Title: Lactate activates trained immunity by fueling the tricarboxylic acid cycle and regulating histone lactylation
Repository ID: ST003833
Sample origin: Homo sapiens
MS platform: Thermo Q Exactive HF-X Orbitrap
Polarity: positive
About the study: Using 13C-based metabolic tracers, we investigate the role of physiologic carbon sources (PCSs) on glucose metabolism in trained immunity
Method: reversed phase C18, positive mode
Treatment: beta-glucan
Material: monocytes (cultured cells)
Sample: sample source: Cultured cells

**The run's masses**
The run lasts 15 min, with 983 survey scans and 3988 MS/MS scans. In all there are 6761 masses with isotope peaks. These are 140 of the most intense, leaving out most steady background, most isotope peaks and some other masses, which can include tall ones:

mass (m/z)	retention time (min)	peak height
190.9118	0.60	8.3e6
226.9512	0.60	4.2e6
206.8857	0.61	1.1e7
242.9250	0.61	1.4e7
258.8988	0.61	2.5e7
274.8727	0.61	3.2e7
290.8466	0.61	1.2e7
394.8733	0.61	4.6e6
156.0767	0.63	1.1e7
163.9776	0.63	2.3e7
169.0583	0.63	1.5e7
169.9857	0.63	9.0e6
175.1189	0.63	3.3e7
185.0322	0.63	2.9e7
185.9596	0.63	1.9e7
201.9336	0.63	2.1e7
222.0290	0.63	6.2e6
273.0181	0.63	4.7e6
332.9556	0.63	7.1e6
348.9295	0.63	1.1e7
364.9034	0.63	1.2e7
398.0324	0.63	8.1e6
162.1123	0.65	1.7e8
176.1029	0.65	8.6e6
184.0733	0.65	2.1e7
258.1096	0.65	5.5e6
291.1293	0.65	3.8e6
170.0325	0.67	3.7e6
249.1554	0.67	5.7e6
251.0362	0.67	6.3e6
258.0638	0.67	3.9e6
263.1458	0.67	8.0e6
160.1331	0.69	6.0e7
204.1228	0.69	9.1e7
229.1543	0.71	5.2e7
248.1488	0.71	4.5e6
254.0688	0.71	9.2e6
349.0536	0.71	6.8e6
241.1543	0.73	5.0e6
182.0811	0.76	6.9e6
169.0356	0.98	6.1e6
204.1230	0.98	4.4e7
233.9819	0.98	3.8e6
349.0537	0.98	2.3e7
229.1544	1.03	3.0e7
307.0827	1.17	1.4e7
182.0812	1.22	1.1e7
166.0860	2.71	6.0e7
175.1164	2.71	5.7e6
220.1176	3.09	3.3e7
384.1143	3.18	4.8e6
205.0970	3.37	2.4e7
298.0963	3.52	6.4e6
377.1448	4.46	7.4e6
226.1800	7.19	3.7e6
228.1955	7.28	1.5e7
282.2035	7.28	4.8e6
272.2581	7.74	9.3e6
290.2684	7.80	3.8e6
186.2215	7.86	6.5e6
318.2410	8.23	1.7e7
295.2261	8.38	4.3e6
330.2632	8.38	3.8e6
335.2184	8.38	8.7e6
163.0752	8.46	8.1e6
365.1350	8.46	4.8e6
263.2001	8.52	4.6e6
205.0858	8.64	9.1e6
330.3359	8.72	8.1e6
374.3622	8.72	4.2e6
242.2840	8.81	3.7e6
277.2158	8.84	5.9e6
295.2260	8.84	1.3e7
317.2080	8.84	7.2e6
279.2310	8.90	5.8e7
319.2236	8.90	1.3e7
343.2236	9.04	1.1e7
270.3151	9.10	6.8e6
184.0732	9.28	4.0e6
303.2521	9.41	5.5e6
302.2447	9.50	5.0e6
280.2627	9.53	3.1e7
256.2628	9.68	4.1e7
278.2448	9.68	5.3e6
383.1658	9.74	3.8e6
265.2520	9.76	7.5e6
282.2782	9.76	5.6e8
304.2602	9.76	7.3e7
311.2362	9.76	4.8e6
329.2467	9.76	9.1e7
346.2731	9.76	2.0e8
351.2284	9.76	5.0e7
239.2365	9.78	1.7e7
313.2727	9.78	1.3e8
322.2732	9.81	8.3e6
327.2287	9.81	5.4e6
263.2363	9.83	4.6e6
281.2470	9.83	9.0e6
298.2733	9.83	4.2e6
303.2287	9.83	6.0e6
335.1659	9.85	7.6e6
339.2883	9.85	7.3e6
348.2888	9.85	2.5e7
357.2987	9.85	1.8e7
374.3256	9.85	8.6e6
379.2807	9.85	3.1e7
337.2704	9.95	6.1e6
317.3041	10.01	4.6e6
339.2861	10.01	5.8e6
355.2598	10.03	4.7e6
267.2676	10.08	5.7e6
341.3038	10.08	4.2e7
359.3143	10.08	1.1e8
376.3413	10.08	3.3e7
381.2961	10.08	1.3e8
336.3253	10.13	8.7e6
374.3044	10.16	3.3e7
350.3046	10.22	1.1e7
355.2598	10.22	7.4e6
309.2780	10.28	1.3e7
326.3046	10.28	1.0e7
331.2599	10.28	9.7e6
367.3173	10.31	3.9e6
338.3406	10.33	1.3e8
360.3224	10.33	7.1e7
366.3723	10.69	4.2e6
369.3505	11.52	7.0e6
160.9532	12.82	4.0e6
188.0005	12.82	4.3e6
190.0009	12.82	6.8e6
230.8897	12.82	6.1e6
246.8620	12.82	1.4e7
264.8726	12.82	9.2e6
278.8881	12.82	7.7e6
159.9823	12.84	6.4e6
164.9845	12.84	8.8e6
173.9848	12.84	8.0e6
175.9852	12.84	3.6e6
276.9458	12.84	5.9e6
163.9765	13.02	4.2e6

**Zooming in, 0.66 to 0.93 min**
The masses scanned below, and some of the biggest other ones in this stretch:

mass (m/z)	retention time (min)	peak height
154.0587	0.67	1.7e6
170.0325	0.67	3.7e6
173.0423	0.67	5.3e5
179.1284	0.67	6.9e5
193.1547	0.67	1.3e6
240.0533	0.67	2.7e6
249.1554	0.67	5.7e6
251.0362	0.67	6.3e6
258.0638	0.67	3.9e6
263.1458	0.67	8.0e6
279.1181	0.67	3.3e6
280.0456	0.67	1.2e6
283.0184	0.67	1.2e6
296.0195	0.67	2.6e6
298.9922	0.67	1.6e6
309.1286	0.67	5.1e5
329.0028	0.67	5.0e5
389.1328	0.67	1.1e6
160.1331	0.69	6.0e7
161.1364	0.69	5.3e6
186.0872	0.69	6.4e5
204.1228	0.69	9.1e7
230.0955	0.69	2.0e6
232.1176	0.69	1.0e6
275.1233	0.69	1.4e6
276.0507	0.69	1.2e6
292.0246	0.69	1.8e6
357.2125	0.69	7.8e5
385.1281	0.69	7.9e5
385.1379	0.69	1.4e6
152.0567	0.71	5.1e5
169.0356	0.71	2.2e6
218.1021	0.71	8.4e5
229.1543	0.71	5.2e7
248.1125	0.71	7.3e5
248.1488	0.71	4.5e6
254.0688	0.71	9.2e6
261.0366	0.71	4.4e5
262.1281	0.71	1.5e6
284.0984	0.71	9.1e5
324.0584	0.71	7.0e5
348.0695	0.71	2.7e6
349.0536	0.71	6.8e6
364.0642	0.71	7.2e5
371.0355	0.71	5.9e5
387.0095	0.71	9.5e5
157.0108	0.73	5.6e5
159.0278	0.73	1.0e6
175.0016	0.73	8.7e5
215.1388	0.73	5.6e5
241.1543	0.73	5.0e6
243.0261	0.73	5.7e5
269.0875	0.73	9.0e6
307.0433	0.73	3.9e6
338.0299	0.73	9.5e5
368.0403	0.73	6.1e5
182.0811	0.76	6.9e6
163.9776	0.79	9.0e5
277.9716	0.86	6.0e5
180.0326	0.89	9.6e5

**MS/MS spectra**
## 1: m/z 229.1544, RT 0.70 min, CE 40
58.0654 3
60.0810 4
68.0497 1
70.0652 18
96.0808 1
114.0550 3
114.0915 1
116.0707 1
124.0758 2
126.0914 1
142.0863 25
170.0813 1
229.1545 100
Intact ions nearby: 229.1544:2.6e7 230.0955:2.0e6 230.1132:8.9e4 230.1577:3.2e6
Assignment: [M]+ of C11H21N2O3, probably Tmap, CC(C(=O)N1CCCC1C(=O)[O-])[N+](C)(C)C. Estimated probability 0.71. Likely class: Carboxylic acids and derivatives.
Peak formulas, by exact mass:
58.0654: C3H8N+
60.0810: C3H10N+ protonated trimethylamine
70.0652: C4H8N+ pyrrolinium (proline/pyrrolidine immonium)
114.0550: C5H8NO2+
114.0915: C6H12NO+
124.0758: C7H10NO+
142.0863: C7H12NO2+ loss of C4H9NO
170.0813: C8H12NO3+ loss of C3H9N
229.1545: precursor
Candidates for C11H20N2O3 [M]+, with the chance of each:
71% Tmap, CC(C(=O)N1CCCC1C(=O)[O-])[N+](C)(C)C
29% not listed

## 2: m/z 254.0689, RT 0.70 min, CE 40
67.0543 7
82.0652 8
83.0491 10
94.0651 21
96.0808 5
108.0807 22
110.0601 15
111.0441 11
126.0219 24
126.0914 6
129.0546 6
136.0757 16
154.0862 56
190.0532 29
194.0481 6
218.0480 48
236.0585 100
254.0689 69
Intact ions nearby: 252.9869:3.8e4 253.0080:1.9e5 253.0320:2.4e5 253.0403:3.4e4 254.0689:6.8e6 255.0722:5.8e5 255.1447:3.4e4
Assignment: C8H16NO6S+; most likely C8H15NO6S as [M+H]+. No structure assigned. Estimated probability 0.79.
Peak formulas, by exact mass:
67.0543: C5H7+
82.0652: C5H8N+
83.0491: C5H7O+
94.0651: C6H8N+
96.0808: C6H10N+
108.0807: C7H10N+
110.0601: C6H8NO+
111.0441: C6H7O2+
126.0219: C2H8NO3S+
126.0914: C7H12NO+
129.0546: C6H9O3+
136.0757: C8H10NO+
154.0862: C8H12NO2+
190.0532: C7H12NO3S+ loss of CH2O2 + H2O
194.0481: C6H12NO4S+ loss of C2H4O2
218.0480: C8H12NO4S+ loss of 2 H2O
236.0585: C8H14NO5S+ loss of H2O
254.0689: precursor

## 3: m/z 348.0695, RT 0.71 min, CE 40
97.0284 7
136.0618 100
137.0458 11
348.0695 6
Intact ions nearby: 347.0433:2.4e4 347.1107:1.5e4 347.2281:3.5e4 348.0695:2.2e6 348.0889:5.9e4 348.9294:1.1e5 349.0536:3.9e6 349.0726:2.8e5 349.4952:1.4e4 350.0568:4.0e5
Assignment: Likely adenosine 5'-monophosphate, Nc1ncnc2c1ncn2C1OC(COP(=O)(O)O)C(O)C1O or a close isomer (C10H14N5O7P, [M+H]+). Estimated probability 0.85. Likely class: Purine nucleotides.
Peak formulas, by exact mass:
97.0284: C5H5O2+
136.0618: C5H6N5+
137.0458: C5H5N4O+
348.0695: precursor
Candidates for C10H14N5O7P [M+H]+, with the chance of each:
45% adenosine 5'-monophosphate, Nc1ncnc2c1ncn2C1OC(COP(=O)(O)O)C(O)C1O
3% 3'-AMP, Nc1ncnc2c1ncn2C1OC(CO)C(OP(=O)(O)O)C1O
52% not listed

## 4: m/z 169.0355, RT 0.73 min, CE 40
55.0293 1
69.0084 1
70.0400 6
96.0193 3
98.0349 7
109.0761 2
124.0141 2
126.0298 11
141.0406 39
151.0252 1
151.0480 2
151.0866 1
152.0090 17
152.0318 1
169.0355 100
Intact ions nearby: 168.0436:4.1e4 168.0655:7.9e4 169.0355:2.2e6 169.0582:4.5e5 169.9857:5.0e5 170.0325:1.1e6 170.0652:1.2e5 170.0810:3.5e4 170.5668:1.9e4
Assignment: Putatively Uric acid (C5H4N4O3, [M+H]+): O=c1[nH]c(=O)c2[nH]c(=O)[nH]c2[nH]1.
Peak formulas, by exact mass:
96.0193: C3H2N3O+ loss of C2H3NO2
98.0349: C3H4N3O+ loss of C2HNO2
124.0141: C4H2N3O2+ loss of CH3NO
126.0298: C4H4N3O2+ loss of HNCO
141.0406: C4H5N4O2+ loss of CO
151.0252: C5H3N4O2+ loss of H2O
169.0355: precursor

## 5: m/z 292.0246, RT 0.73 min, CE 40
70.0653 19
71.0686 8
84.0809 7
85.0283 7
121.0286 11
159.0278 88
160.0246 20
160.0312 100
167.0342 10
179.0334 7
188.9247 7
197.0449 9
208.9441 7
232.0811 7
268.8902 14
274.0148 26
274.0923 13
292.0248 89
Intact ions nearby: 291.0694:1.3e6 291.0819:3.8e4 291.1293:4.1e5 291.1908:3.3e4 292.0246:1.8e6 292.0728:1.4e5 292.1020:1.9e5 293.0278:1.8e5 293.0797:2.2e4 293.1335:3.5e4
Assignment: Appears at about the same time as scan 2, and together they fit one molecule, C8H15NO6S, as [M+H]+ there and [M+K]+ here. That would make the ion C8H15KNO6S+.

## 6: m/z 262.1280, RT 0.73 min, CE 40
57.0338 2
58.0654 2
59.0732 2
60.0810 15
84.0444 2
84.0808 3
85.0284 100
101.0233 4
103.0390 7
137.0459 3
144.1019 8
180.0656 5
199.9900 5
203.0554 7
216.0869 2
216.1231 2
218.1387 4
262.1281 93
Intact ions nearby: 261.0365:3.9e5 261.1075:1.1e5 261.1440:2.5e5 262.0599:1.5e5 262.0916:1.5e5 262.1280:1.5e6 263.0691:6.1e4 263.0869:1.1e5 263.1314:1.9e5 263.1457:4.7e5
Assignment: CAR 4:1;O2, C11H19NO6, [M+H]+; acylcarnitine by its class-specific fragments.
Peak formulas, by exact mass:
60.0810: C3H10N+
85.0284: C4H5O2+
101.0233: C4H5O3+
103.0390: C4H7O3+
144.1019: C7H14NO2+
180.0656: C9H10NO3+
203.0554: C8H11O6+ loss of C3H9N
262.1281: precursor

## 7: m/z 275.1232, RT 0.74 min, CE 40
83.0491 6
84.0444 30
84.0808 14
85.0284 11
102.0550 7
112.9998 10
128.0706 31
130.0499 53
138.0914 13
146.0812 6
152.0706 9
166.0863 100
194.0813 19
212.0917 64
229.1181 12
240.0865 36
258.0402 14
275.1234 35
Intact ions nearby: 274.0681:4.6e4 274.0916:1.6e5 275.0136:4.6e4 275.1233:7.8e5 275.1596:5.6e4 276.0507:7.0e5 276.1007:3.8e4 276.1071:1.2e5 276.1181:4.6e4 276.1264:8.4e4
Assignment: C11H19N2O6+; most likely C11H18N2O6 as [M+H]+. No structure assigned. Estimated probability 0.91. Likely class: Carboxylic acids and derivatives.
Peak formulas, by exact mass:
83.0491: C5H7O+
84.0444: C4H6NO+
84.0808: C5H10N+
85.0284: C4H5O2+
102.0550: C4H8NO2+
128.0706: C6H10NO2+
130.0499: C5H8NO3+
138.0914: C8H12NO+
146.0812: C6H12NO3+
152.0706: C8H10NO2+
166.0863: C9H12NO2+
194.0813: C10H12NO3+
212.0917: C10H14NO4+ loss of CH5NO2
229.1181: C10H17N2O4+ loss of CH2O2
240.0865: C11H14NO5+ loss of H2O + NH3
275.1234: precursor

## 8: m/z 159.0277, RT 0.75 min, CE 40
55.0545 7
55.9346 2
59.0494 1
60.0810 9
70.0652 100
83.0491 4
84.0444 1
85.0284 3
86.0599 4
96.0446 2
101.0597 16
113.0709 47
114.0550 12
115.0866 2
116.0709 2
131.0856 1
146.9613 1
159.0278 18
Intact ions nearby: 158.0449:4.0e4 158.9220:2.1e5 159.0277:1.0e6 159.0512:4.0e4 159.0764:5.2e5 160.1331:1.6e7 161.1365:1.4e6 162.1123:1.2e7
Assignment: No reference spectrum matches. Formula: undetermined. Small ions: 55.0545 C4H7+.

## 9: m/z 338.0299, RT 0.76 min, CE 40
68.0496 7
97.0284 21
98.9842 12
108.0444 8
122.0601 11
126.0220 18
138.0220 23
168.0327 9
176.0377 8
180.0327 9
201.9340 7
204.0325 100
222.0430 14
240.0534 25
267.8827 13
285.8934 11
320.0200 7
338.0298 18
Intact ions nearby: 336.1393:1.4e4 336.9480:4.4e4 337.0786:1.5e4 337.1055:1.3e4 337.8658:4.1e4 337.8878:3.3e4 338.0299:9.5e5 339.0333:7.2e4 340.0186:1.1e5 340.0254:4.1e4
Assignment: C7H17NO10PS+; most likely C7H16NO10PS as [M+H]+. No structure assigned. Some main peaks are unassigned, so the spectrum may be mixed.

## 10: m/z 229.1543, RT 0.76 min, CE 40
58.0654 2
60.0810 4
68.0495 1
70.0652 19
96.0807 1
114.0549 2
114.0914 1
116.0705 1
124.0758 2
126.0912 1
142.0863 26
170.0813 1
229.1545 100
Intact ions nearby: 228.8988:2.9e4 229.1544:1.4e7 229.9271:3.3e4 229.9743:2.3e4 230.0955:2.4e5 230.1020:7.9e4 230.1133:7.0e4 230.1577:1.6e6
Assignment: [M]+ of C11H21N2O3, probably Tmap, CC(C(=O)N1CCCC1C(=O)[O-])[N+](C)(C)C. Estimated probability 0.70. Likely class: Carboxylic acids and derivatives.
Peak formulas, by exact mass:
58.0654: C3H8N+
60.0810: C3H10N+ protonated trimethylamine
70.0652: C4H8N+ pyrrolinium (proline/pyrrolidine immonium)
96.0807: C6H10N+
114.0549: C5H8NO2+
124.0758: C7H10NO+
142.0863: C7H12NO2+ loss of C4H9NO
170.0813: C8H12NO3+ loss of C3H9N
229.1545: precursor
Candidates for C11H20N2O3 [M]+, with the chance of each:
70% Tmap, CC(C(=O)N1CCCC1C(=O)[O-])[N+](C)(C)C
30% not listed

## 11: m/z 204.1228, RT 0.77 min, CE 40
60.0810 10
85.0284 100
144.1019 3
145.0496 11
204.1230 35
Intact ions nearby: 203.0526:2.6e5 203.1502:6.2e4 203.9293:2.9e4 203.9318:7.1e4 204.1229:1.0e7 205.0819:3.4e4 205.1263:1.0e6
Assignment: The ion is C9H18NO4+. Estimated probability 1.00. Likely class: Carboxylic acids and derivatives.
Peak formulas, by exact mass:
60.0810: C3H10N+
85.0284: C4H5O2+
145.0496: C6H9O4+ loss of C3H9N
204.1230: precursor

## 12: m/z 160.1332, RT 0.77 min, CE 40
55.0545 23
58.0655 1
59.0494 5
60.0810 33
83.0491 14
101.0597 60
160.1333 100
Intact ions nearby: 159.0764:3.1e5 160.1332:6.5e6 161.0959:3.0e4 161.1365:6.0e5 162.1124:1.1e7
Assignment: The ion is C8H18NO2+. Estimated probability 1.00.
Peak formulas, by exact mass:
55.0545: C4H7+
59.0494: C3H7O+
60.0810: C3H10N+
83.0491: C5H7O+
101.0597: C5H9O2+ loss of C3H9N
160.1333: precursor

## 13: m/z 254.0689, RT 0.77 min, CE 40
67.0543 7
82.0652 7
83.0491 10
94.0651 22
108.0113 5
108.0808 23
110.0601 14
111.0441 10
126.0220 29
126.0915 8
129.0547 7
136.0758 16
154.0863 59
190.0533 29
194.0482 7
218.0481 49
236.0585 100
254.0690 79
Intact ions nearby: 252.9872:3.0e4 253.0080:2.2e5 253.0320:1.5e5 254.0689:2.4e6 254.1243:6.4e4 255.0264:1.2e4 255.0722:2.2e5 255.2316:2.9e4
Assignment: C8H16NO6S+; most likely C8H15NO6S as [M+H]+. No structure assigned. Estimated probability 0.79.
Peak formulas, by exact mass:
67.0543: C5H7+
82.0652: C5H8N+
83.0491: C5H7O+
94.0651: C6H8N+
108.0113: C2H6NO2S+
108.0808: C7H10N+
110.0601: C6H8NO+
111.0441: C6H7O2+
126.0220: C2H8NO3S+
126.0915: C7H12NO+
129.0547: C6H9O3+
136.0758: C8H10NO+
154.0863: C8H12NO2+
190.0533: C7H12NO3S+ loss of CH2O2 + H2O
194.0482: C6H12NO4S+ loss of C2H4O2
218.0481: C8H12NO4S+ loss of 2 H2O
236.0585: C8H14NO5S+ loss of H2O
254.0690: precursor

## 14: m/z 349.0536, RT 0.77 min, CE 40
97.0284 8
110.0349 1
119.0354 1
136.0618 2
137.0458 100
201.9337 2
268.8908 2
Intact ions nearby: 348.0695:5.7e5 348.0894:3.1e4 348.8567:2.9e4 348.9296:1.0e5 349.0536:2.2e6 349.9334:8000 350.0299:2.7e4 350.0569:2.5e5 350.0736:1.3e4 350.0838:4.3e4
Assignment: [M+H]+ of C10H13N4O8P, probably Inosine-5'-monophosphate, O=c1nc[nH]c2c1ncn2C1OC(COP(=O)(O)O)C(O)C1O. Estimated probability 0.88. Likely class: Purine nucleotides.
Peak formulas, by exact mass:
97.0284: C5H5O2+
137.0458: C5H5N4O+ from *n1cnc2c(=O)nc[nH]c21
Candidates for C10H13N4O8P [M+H]+, with the chance of each:
88% Inosine-5'-monophosphate, O=c1nc[nH]c2c1ncn2C1OC(COP(=O)(O)O)C(O)C1O
12% not listed

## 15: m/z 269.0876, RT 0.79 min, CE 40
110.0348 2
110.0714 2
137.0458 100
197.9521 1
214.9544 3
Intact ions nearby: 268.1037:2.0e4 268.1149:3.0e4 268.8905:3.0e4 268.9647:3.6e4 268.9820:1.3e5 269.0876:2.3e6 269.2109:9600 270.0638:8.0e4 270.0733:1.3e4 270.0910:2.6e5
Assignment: Tentatively Inosine, O=c1nc[nH]c2c1ncn2C1OC(CO)C(O)C1O or a related isomer (C10H12N4O5, [M+H]+). Estimated probability 0.59.
Peak formulas, by exact mass:
137.0458: C5H5N4O+

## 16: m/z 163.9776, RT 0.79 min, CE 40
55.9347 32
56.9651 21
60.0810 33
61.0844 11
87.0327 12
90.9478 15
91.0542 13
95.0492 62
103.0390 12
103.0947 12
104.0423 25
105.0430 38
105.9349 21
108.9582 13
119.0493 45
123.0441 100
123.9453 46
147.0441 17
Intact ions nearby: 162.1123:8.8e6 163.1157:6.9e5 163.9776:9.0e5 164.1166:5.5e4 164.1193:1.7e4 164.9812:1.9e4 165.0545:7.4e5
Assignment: Tentative composition C2H7KNO3S+. Another ion of the same compound would help confirm this. Some main peaks are unassigned, so the spectrum may be mixed.

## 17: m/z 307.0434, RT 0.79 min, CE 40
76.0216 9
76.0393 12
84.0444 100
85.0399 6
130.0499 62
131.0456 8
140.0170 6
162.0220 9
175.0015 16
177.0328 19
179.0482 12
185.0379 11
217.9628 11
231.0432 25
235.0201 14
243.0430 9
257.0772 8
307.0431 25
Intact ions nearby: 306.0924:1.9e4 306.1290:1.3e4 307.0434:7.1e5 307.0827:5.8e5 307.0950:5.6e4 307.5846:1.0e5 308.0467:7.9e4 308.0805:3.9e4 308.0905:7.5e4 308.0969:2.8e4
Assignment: Elutes with scan 15, and the two masses fit one molecule, C10H12N4O5, as [M+H]+ there and [M+K]+ here. Tentatively Inosine, O=c1nc[nH]c2c1ncn2C1OC(CO)C(O)C1O or a related isomer (C10H12N4O5, [M+K]+). Another ion of the same compound would help confirm this. Estimated probability 0.54. The spectrum may be mixed.
Peak formulas, by exact mass:
76.0393: C2H6NO2+
84.0444: C4H6NO+
85.0399: C3H5N2O+
130.0499: C5H8NO3+
131.0456: C4H7N2O3+
175.0015: C5H4KN4O+
307.0431: precursor

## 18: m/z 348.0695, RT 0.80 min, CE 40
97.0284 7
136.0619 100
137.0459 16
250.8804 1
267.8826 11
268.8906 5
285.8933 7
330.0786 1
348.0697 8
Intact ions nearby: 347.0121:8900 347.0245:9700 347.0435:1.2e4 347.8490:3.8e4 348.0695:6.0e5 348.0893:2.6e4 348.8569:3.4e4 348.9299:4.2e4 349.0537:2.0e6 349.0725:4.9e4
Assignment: Likely adenosine 5'-monophosphate, Nc1ncnc2c1ncn2C1OC(COP(=O)(O)O)C(O)C1O or a close isomer (C10H14N5O7P, [M+H]+). Estimated probability 0.84.
Peak formulas, by exact mass:
97.0284: C5H5O2+
136.0619: C5H6N5+
137.0459: C5H5N4O+
348.0697: precursor
Candidates for C10H14N5O7P [M+H]+, with the chance of each:
44% adenosine 5'-monophosphate, Nc1ncnc2c1ncn2C1OC(COP(=O)(O)O)C(O)C1O
3% 3'-AMP, Nc1ncnc2c1ncn2C1OC(CO)C(OP(=O)(O)O)C1O
53% not listed

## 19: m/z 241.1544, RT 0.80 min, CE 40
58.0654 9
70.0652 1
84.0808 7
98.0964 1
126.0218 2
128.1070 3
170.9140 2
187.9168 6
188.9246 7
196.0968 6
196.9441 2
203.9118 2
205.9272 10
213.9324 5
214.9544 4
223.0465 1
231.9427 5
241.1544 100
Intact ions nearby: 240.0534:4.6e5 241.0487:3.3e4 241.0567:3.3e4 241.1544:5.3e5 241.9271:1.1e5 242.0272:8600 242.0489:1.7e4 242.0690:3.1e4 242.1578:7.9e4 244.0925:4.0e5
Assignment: Tentative composition C12H21N2O3+.

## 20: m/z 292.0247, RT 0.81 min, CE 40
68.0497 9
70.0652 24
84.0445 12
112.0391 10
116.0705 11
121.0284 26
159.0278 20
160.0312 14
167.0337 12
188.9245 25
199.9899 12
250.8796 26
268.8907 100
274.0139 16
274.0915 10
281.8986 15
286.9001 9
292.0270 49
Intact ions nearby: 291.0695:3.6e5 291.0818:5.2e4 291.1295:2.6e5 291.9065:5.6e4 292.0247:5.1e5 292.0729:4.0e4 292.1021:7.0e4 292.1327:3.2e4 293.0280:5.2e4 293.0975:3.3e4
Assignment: Comes out with scan 2, and together they fit one molecule, C8H15NO6S, as [M+H]+ there and [M+K]+ here. That would make the ion C8H15KNO6S+.
Peak formulas, by exact mass:
68.0497: C4H6N+
70.0652: C4H8N+
84.0445: C4H6NO+
112.0391: C5H6NO2+
116.0705: C5H10NO2+
121.0284: C7H5O2+
159.0278: C6H7O5+
167.0337: C8H7O4+
188.9245: C3H2KO5S+
274.0139: C8H13KNO5S+ loss of H2O
292.0270: precursor

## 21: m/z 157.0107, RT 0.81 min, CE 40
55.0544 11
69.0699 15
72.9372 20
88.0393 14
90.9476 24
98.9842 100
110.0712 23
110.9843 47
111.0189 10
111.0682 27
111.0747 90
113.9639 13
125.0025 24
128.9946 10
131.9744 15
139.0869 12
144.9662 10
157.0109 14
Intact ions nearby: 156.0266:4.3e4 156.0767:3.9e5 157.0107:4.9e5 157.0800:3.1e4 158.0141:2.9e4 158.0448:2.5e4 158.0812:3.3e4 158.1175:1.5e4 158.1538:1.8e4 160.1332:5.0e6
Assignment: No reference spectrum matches. Formula: undetermined. Small ions: 111.0189 C4H3N2O2+.

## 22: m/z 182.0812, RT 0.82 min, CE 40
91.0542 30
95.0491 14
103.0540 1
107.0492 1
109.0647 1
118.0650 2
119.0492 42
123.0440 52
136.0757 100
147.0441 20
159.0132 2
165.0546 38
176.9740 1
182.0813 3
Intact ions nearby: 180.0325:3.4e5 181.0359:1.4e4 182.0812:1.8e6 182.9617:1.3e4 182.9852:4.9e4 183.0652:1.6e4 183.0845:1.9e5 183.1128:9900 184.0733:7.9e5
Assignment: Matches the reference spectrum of Tyrosine. Formula C9H11NO3, ion [M+H]+, structure NC(Cc1ccc(O)cc1)C(=O)O.
Peak formulas, by exact mass:
91.0542: C7H7+ loss of C2H5NO3
95.0491: C6H7O+ loss of C3H5NO2
103.0540: C8H7+ loss of CH5NO3
107.0492: C7H7O+ loss of C2H5NO2
109.0647: C7H9O+ loss of C2H3NO2
118.0650: C8H8N+ loss of CH2O2 + H2O
119.0492: C8H7O+ loss of CH5NO2
123.0440: C7H7O2+ loss of C2H5NO
136.0757: C8H10NO+ loss of CH2O2
147.0441: C9H7O2+ loss of H2O + NH3
165.0546: C9H9O3+ loss of NH3
182.0813: precursor

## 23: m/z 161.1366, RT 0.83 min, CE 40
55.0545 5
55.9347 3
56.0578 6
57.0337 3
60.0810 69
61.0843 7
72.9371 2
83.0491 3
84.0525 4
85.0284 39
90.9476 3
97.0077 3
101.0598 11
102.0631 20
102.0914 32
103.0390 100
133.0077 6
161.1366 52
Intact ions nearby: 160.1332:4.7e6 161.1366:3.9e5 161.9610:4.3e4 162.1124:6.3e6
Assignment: The ion is C8H18NO2+. The selected precursor is its M+1 isotope peak. Estimated probability 0.97.

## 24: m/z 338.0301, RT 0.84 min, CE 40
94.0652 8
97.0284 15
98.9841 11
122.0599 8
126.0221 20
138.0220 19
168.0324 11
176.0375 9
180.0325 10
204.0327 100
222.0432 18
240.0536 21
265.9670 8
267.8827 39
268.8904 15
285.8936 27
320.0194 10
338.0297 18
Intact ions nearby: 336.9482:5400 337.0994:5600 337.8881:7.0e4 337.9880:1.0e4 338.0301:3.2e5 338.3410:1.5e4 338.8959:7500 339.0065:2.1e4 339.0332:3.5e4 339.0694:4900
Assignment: C7H17NO10PS+; most likely C7H16NO10PS as [M+H]+. No structure assigned. Some main peaks are unassigned, so the spectrum may be mixed.

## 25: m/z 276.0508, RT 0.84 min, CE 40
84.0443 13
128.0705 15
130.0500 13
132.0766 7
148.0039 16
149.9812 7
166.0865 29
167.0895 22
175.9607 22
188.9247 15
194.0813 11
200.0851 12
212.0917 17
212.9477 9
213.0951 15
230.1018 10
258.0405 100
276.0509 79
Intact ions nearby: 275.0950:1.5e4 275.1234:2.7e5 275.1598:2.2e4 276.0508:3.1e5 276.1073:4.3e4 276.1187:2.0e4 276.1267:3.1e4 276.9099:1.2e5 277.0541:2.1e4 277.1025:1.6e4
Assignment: Comes out with scan 2, and together they fit one molecule, C8H15NO6S, as [M+H]+ there and [M+Na]+ here. So this ion is probably C8H15NNaO6S+.
Peak formulas, by exact mass:
84.0443: C4H6NO+
128.0705: C6H10NO2+
130.0500: C5H8NO3+
258.0405: C8H13NNaO5S+ loss of H2O
276.0509: precursor

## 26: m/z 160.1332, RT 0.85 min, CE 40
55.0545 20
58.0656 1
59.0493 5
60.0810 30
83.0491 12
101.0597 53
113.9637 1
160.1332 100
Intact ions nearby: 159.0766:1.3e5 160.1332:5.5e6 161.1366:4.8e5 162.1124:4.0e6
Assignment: The ion is C8H18NO2+. Estimated probability 1.00.
Peak formulas, by exact mass:
55.0545: C4H7+
59.0493: C3H7O+
60.0810: C3H10N+
83.0491: C5H7O+
101.0597: C5H9O2+ loss of C3H9N
160.1332: precursor

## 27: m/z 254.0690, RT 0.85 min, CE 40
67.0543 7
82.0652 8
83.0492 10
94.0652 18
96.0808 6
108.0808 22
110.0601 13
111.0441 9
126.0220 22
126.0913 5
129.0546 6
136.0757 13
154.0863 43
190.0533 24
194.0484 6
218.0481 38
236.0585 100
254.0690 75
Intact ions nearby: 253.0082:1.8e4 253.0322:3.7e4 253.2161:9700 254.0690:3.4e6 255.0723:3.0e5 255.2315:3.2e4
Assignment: C8H16NO6S+; most likely C8H15NO6S as [M+H]+. No structure assigned. Estimated probability 0.79.
Peak formulas, by exact mass:
67.0543: C5H7+
82.0652: C5H8N+
83.0492: C5H7O+
94.0652: C6H8N+
96.0808: C6H10N+
108.0808: C7H10N+
110.0601: C6H8NO+
111.0441: C6H7O2+
126.0220: C2H8NO3S+
126.0913: C7H12NO+
129.0546: C6H9O3+
136.0757: C8H10NO+
154.0863: C8H12NO2+
190.0533: C7H12NO3S+ loss of CH2O2 + H2O
194.0484: C6H12NO4S+ loss of C2H4O2
218.0481: C8H12NO4S+ loss of 2 H2O
236.0585: C8H14NO5S+ loss of H2O
254.0690: precursor

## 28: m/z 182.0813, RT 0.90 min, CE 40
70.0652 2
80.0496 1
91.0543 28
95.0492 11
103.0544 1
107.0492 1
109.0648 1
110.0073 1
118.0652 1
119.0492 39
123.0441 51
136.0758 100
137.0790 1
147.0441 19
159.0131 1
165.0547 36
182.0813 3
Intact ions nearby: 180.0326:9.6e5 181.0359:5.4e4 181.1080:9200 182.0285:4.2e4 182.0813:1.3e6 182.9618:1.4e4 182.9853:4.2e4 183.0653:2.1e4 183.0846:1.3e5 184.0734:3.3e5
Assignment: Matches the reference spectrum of Tyrosine. Formula C9H11NO3, ion [M+H]+, structure NC(Cc1ccc(O)cc1)C(=O)O. (Carboxylic acids and derivatives).
Peak formulas, by exact mass:
91.0543: C7H7+ loss of C2H5NO3
95.0492: C6H7O+ loss of C3H5NO2
103.0544: C8H7+ loss of CH5NO3
107.0492: C7H7O+ loss of C2H5NO2
109.0648: C7H9O+ loss of C2H3NO2
118.0652: C8H8N+ loss of CH2O2 + H2O
119.0492: C8H7O+ loss of CH5NO2
123.0441: C7H7O2+ loss of C2H5NO
136.0758: C8H10NO+ loss of CH2O2
147.0441: C9H7O2+ loss of H2O + NH3
165.0547: C9H9O3+ loss of NH3
182.0813: precursor

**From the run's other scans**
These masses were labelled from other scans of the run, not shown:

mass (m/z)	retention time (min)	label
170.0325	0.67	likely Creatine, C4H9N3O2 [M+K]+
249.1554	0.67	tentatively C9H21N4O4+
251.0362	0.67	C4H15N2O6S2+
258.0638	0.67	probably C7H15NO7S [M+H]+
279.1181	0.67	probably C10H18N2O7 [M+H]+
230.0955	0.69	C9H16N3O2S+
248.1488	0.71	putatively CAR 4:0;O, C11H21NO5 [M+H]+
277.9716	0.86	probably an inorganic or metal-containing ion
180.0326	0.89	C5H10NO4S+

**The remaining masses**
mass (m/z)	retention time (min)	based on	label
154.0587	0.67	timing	probably [M+Na]+ of the molecule that gives 170.0325 (likely Creatine)
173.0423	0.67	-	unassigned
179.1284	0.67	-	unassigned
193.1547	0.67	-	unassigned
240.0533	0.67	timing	probably [M+H-H2O]+ of the molecule that gives 258.0638 (C7H15NO7S)
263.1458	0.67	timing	probably [2M+H]+ of the molecule that gives 170.0325 (likely Creatine)
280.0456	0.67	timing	probably [M+Na]+ of the molecule that gives 258.0638 (C7H15NO7S)
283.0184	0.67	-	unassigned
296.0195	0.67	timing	probably [M+K]+ of the molecule that gives 258.0638 (C7H15NO7S)
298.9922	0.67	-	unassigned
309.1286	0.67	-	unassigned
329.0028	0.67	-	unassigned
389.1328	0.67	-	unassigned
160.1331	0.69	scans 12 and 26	C8H18NO2+
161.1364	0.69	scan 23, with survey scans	probably an isotope peak of 160.1331
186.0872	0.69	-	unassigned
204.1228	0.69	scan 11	C9H18NO4+
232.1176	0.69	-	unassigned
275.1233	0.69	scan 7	probably C11H18N2O6 [M+H]+
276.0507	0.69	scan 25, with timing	probably [M+Na]+ of the molecule that gives 292.0246 (C8H15NO6S)
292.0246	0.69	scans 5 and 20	probably C8H15NO6S [M+K]+
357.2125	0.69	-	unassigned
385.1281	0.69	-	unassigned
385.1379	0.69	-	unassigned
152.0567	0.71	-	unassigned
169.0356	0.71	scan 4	putatively Uric acid, C5H4N4O3 [M+H]+
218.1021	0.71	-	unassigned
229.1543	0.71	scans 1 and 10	likely Tmap, C11H21N2O3 [M]+
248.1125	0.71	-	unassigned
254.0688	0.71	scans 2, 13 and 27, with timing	probably [M+H]+ of the molecule that gives 292.0246 (C8H15NO6S)
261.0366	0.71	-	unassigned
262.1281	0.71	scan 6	CAR 4:1;O2, C11H19NO6 [M+H]+
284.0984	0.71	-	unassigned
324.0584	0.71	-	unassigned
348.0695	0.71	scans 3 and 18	likely adenosine 5'-monophosphate or an isomer, C10H14N5O7P [M+H]+
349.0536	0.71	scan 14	likely Inosine-5'-monophosphate, C10H13N4O8P [M+H]+
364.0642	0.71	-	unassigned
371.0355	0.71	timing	probably [M+Na]+ of the molecule that gives 349.0536 (likely Inosine-5'-monophosphate)
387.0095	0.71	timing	probably [M+K]+ of the molecule that gives 349.0536 (likely Inosine-5'-monophosphate)
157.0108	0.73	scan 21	unassigned
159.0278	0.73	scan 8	unassigned
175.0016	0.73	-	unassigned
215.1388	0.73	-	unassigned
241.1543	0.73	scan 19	tentatively C12H21N2O3+
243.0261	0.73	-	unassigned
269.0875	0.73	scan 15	tentatively Inosine or an isomer, C10H12N4O5 [M+H]+
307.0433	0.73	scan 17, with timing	probably [M+K]+ of the molecule that gives 269.0875 (tentatively Inosine or an isomer)
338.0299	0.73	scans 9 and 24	probably C7H16NO10PS [M+H]+ (the spectrum may be mixed)
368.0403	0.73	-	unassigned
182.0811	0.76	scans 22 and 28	putatively Tyrosine, C9H11NO3 [M+H]+
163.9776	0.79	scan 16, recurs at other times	tentatively C2H7KNO3S+ (the spectrum may be mixed) (perhaps background, or a peak's tail)

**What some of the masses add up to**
- At 0.67 min, 3 masses probably come from one molecule, likely Creatine (C4H9N3O2): 170.0325 [M+K]+, 154.0587 [M+Na]+ and 263.1458 [2M+H]+.
- At 0.67 min, 4 masses probably come from one molecule, C7H15NO7S: 258.0638 [M+H]+, 280.0456 [M+Na]+, 296.0195 [M+K]+ and 240.0533 [M+H-H2O]+.
- At 0.69 min, 3 masses probably come from one molecule, C8H15NO6S: 292.0246 [M+K]+, 254.0688 [M+H]+ and 276.0507 [M+Na]+.
- At 0.71 min, 3 masses probably come from one molecule, likely Inosine-5'-monophosphate (C10H13N4O8P): 349.0536 [M+H]+, 371.0355 [M+Na]+ and 387.0095 [M+K]+.
- At 0.73 min, 2 masses probably come from one molecule, tentatively Inosine or an isomer (C10H12N4O5): 269.0875 [M+H]+ and 307.0433 [M+K]+.